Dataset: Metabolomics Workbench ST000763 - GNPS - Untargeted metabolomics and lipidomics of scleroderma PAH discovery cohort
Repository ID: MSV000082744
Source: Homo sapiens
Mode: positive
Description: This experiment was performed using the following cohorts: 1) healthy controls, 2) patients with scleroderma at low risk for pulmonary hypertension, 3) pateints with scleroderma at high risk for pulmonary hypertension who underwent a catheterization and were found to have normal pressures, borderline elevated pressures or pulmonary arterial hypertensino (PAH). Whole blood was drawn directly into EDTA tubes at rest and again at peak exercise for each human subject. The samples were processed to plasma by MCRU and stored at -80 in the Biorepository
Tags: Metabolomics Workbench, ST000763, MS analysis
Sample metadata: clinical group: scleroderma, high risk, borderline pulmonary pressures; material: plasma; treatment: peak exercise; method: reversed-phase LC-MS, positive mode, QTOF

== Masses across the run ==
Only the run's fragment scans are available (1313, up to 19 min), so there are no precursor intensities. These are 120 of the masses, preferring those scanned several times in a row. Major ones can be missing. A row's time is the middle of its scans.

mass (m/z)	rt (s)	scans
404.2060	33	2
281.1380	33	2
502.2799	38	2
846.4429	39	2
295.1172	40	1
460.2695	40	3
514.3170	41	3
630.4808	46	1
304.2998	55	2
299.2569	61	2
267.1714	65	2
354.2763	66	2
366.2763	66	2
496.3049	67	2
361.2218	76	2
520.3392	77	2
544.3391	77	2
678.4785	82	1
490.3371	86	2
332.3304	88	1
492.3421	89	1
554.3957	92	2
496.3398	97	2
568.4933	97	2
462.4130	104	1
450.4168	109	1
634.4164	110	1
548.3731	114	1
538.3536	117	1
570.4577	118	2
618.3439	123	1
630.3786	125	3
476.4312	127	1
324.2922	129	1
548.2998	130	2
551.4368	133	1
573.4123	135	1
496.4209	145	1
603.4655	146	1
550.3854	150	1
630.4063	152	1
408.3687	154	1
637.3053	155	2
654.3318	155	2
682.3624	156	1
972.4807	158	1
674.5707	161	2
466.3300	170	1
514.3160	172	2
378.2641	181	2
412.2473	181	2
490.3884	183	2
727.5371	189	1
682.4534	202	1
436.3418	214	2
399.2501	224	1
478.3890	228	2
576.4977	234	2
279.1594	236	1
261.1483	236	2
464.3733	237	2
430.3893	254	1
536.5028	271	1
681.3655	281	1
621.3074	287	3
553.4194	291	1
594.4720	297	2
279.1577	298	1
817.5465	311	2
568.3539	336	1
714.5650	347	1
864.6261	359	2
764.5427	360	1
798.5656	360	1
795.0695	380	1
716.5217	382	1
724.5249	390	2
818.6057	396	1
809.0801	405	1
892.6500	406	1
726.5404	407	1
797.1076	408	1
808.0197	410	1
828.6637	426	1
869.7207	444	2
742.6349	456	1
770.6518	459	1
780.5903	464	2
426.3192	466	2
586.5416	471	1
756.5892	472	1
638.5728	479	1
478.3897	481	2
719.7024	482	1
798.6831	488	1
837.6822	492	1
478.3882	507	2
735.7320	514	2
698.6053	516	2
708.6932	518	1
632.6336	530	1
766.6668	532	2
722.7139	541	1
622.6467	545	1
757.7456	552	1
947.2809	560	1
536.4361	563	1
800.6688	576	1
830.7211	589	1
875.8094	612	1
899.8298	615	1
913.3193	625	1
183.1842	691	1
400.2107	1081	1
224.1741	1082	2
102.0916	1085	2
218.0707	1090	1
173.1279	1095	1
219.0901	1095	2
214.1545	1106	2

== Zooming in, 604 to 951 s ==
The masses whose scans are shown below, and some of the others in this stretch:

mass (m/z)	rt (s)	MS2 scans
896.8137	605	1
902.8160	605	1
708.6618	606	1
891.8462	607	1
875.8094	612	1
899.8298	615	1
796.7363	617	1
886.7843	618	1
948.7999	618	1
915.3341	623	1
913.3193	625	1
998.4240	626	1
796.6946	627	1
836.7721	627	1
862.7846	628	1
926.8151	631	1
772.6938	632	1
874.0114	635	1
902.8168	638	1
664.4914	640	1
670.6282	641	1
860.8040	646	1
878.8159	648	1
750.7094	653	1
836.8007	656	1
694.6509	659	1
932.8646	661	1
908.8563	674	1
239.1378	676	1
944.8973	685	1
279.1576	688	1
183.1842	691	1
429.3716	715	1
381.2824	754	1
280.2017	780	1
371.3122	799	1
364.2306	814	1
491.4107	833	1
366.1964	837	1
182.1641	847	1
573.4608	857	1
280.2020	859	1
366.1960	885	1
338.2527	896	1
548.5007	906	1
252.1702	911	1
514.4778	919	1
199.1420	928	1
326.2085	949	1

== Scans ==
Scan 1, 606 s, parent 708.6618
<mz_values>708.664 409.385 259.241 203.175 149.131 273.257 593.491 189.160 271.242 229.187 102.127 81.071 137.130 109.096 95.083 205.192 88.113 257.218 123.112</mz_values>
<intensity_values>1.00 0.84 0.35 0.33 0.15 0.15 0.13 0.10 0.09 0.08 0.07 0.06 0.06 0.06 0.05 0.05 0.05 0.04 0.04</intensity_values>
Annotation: Tentative composition C48H86NO2+.
Fragment ions:
  m/z 81.071 C6H9+
  m/z 259.241 C19H31+
  m/z 271.242 C20H31+
  m/z 273.257 C20H33+
  m/z 409.385 C30H49+
  m/z 708.664 precursor
Possible structures for C48H82O2 [M+NH4]+ (probability):
  lanosteryl oleate, CCCCCCCCC=CCCCCCCCC(=O)OC1CCC2(C)C3=C(CCC2C1(C)C)C1(C)CCC(C(C)CCC=C(C)C)C1(C)CC3 0.13
  other 0.87

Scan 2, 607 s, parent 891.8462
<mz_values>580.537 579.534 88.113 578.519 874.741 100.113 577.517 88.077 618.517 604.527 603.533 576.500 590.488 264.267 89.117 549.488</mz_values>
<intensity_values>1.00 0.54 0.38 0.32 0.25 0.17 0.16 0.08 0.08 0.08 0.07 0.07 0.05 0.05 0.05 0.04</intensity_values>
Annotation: Small ions: 100.113 C6H14N+, 88.113 C5H14N+. No formula scored well. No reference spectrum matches.

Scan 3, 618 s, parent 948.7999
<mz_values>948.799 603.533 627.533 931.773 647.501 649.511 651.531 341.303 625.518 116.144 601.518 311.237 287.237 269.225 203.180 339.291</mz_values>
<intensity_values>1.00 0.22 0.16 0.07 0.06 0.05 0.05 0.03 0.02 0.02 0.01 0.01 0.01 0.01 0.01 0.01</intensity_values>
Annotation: Ion formula C61H106NO6+; adduct and structure open. Likely class: Glycerolipids.
Fragment ions:
  m/z 203.180 C15H23+
  m/z 269.225 C20H29+
  m/z 287.237 C20H31O+
  m/z 311.237 C22H31O+
  m/z 339.291 C21H39O3+
  m/z 601.518 C39H69O4+
  m/z 603.533 C39H71O4+
  m/z 625.518 C41H69O4+
  m/z 627.533 C41H71O4+
  m/z 647.501 C43H67O4+
  m/z 649.511 C42H67NO4+•
  m/z 651.531 C43H71O4+
  m/z 931.773 C61H103O6+ (NH3 lost)
  m/z 948.799 precursor

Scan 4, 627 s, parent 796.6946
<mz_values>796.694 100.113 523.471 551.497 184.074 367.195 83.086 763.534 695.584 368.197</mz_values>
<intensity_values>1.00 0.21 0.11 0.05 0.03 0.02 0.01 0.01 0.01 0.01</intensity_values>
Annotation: Small ions: 100.113 C6H14N+, 83.086 C6H11+. No formula scored well. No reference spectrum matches.

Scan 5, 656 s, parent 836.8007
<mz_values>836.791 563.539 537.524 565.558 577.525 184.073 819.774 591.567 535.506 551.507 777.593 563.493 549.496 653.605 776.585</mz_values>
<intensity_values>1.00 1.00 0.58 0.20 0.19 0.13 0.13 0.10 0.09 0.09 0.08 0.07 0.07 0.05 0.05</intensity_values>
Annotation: Precursor loses NH3 to 819.774. No formula scored well. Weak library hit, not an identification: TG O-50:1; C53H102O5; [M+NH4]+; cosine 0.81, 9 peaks.

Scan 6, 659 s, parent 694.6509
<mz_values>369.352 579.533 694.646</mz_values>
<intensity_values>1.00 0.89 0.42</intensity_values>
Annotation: cholesteryl ester; CE 20:2; C47H80O2; [M+NH4]+.
Fragment ions:
  m/z 369.352 C27H45+
  m/z 694.646 precursor

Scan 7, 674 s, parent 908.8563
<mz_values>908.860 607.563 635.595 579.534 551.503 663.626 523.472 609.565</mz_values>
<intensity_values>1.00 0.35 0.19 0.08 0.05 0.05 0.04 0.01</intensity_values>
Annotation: Tentative composition C57H114NO6+.
Fragment ions:
  m/z 523.472 C33H63O4+
  m/z 551.503 C35H67O4+
  m/z 579.534 C37H71O4+
  m/z 607.563 C39H75O4+
  m/z 635.595 C41H79O4+
  m/z 663.626 C43H83O4+
  m/z 908.860 precursor

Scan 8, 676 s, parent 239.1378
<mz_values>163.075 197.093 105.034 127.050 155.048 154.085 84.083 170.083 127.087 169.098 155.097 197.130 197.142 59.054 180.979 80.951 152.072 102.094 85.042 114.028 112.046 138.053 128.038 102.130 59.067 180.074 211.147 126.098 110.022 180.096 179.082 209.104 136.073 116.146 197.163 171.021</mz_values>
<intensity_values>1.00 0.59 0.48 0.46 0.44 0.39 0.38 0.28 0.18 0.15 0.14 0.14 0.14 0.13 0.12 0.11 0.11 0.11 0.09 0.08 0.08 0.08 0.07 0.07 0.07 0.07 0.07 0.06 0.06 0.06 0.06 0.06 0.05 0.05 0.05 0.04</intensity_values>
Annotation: Small ions: 127.087 C6H11N2O+, 127.050 C5H7N2O2+. Tentative formulas, best first: C12H19N2O3+ 0.11. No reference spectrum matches.

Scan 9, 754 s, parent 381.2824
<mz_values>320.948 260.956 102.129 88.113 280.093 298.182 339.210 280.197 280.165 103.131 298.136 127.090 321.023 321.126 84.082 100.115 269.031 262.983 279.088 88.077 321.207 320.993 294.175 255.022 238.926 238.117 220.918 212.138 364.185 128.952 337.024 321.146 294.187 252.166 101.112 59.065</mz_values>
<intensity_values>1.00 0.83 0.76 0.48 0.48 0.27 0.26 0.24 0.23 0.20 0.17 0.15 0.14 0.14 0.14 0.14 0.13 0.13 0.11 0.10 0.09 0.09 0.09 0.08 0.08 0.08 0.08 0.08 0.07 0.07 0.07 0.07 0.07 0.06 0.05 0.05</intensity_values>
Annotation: Small ions: 102.129 C6H16N+, 84.082 C5H10N+. No formula scored well. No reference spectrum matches.

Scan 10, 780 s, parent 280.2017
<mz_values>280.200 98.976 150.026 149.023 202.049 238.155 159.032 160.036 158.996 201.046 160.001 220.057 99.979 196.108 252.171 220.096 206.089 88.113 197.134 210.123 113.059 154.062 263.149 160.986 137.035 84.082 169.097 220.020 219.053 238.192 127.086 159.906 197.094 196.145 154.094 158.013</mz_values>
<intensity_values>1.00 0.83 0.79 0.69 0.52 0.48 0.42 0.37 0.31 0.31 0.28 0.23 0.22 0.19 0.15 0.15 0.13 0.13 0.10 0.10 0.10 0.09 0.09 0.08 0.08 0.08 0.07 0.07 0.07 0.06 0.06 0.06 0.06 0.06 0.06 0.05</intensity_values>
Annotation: Precursor loses C2H4 to 252.171, C3H6 to 238.155. Small ions: 88.113 C5H14N+, 84.082 C5H10N+. No formula scored well. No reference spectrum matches.

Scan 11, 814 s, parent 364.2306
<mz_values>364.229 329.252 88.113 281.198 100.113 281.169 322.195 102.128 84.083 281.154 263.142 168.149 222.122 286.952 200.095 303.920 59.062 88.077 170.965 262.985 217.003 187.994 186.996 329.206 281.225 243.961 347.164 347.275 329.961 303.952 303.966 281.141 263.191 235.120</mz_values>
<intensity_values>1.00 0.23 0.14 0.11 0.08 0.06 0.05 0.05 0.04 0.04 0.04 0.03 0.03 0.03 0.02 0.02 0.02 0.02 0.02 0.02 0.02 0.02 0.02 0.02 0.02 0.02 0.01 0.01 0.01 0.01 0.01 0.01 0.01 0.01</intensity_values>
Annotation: Small ions: 168.149 C9H18N3+, 102.128 C6H16N+, 100.113 C6H14N+. No formula scored well. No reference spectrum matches.

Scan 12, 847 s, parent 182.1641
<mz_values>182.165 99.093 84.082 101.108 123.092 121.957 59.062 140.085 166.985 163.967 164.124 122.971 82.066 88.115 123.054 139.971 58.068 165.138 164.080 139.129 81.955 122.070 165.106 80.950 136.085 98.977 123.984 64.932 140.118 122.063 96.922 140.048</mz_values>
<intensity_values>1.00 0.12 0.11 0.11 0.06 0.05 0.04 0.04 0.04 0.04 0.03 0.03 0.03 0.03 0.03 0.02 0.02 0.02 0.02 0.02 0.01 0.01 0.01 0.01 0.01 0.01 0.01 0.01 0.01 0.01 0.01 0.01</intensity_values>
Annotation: Tentative composition C10H20N3+. This spectrum alone may not be enough to confirm it.

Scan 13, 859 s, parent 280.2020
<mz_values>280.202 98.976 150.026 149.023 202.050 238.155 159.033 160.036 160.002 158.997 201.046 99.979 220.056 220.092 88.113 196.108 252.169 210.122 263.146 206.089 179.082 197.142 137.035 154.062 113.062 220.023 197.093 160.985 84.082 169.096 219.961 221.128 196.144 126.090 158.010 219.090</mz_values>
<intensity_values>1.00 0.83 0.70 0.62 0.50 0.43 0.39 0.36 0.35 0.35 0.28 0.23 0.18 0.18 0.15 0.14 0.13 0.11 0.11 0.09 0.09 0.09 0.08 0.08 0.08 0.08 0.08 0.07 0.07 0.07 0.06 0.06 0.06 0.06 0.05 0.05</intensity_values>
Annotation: Precursor loses C3H6 to 238.155. Small ions: 88.113 C5H14N+. No formula scored well. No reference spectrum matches.

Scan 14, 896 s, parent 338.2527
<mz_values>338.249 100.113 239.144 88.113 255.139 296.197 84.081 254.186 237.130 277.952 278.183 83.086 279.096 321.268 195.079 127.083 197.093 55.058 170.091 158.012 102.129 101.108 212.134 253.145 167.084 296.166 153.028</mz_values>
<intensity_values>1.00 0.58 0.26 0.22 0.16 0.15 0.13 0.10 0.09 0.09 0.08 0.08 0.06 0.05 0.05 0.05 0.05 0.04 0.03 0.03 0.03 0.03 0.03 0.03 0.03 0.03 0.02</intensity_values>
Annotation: Small ions: 101.108 C5H13N2+, 88.113 C5H14N+, 84.081 C5H10N+, 83.086 C6H11+. Possible markers: 84.081 (lysine or pipecolate immonium). No formula scored well. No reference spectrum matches.

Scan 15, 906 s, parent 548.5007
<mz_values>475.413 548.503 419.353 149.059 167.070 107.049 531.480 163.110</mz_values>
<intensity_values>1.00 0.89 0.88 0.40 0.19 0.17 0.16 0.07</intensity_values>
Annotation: [M+NH4]+ of C35H62O3; probably Irganox 1076, CCCCCCCCCCCCCCCCCCOC(=O)CCc1cc(C(C)(C)C)c(O)c(C(C)(C)C)c1 or a near isomer. Likely class: Fatty Acyls.
Fragment ions:
  m/z 107.049 C7H7O+
  m/z 149.059 C9H9O2+
  m/z 167.070 C9H11O3+
  m/z 419.353 C27H47O3+
  m/z 475.413 C31H55O3+ (C4H11N lost)
  m/z 531.480 C35H63O3+ (NH3 lost)
  m/z 548.503 precursor
Possible structures for C35H62O3 [M+NH4]+ (probability):
  Irganox 1076, CCCCCCCCCCCCCCCCCCOC(=O)CCc1cc(C(C)(C)C)c(O)c(C(C)(C)C)c1 0.45
  octadecyl 3-(2,3-ditert-butyl-4-hydroxyphenyl)propanoate, CCCCCCCCCCCCCCCCCCOC(=O)CCc1ccc(O)c(C(C)(C)C)c1C(C)(C)C 0.03
  other 0.52

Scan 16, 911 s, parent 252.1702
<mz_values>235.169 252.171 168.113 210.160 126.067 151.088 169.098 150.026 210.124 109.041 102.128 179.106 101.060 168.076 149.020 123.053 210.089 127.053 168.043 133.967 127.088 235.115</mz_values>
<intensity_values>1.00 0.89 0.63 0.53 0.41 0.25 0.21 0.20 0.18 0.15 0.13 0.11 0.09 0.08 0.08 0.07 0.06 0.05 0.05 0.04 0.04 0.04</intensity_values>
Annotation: Precursor loses C2H2O to 210.160, C3H6 to 210.124. Tentative formulas, best first: C13H22N3O2+ 0.56. Under C13H22N3O2+: assigned ions: 210.160 C11H20N3O+, 210.124 C10H16N3O2+, 179.106 C11H15O2+, 169.098 C8H13N2O2+, 168.113 C8H14N3O+, 168.076 C7H10N3O2+, 151.088 C8H11N2O+, 126.067 C5H8N3O+, 102.128 C6H16N+, 101.060 C5H9O2+. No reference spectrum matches.

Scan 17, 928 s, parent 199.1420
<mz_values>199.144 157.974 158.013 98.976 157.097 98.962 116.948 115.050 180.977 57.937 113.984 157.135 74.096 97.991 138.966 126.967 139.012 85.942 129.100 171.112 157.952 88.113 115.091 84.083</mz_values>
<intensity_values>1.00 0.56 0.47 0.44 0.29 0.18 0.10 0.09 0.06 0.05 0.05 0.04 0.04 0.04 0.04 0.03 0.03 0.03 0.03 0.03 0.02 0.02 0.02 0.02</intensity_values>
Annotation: Small ions: 157.135 C8H17N2O+, 74.096 C4H12N+. No formula scored well. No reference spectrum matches.

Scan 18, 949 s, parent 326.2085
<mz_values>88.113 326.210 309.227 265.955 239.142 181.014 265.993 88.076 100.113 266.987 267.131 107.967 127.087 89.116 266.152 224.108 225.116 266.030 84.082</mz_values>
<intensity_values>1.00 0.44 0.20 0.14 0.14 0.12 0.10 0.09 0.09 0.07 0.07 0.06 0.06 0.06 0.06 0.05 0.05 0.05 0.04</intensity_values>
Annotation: Small ions: 127.087 C6H11N2O+, 88.113 C5H14N+, 88.076 C4H10NO+. No formula scored well. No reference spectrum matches.

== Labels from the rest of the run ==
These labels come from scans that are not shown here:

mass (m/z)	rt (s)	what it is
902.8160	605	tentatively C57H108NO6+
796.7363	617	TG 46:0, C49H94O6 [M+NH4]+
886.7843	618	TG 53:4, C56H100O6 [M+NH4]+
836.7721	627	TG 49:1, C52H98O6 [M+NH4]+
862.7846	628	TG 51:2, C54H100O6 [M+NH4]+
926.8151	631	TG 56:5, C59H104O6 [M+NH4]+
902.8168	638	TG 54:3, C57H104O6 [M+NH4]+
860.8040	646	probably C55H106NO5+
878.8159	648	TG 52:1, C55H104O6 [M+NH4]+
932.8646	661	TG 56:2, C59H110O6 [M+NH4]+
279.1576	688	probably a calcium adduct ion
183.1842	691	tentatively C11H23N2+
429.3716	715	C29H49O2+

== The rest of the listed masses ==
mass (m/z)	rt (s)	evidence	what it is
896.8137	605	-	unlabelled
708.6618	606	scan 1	tentatively C48H86NO2+
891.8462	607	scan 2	unlabelled
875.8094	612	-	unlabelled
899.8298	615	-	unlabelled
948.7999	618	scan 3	C61H106NO6+
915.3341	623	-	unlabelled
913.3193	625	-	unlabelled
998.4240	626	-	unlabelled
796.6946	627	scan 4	unlabelled
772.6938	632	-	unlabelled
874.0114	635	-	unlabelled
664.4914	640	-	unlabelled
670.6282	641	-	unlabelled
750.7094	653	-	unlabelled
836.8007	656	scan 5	unlabelled
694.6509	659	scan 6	CE 20:2, C47H80O2 [M+NH4]+
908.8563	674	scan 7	tentatively C57H114NO6+
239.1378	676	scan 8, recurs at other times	unlabelled (perhaps background, or a peak's tail)
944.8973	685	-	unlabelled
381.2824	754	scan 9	unlabelled
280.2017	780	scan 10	unlabelled
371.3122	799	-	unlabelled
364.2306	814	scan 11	unlabelled
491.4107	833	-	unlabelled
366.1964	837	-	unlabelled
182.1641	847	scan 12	tentatively C10H20N3+
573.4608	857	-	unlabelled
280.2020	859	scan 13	unlabelled
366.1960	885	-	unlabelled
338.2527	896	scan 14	unlabelled
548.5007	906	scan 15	likely Irganox 1076 or an isomer, C35H62O3 [M+NH4]+, usually a lab contaminant
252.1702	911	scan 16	unlabelled
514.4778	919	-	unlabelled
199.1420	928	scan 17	unlabelled
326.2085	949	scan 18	unlabelled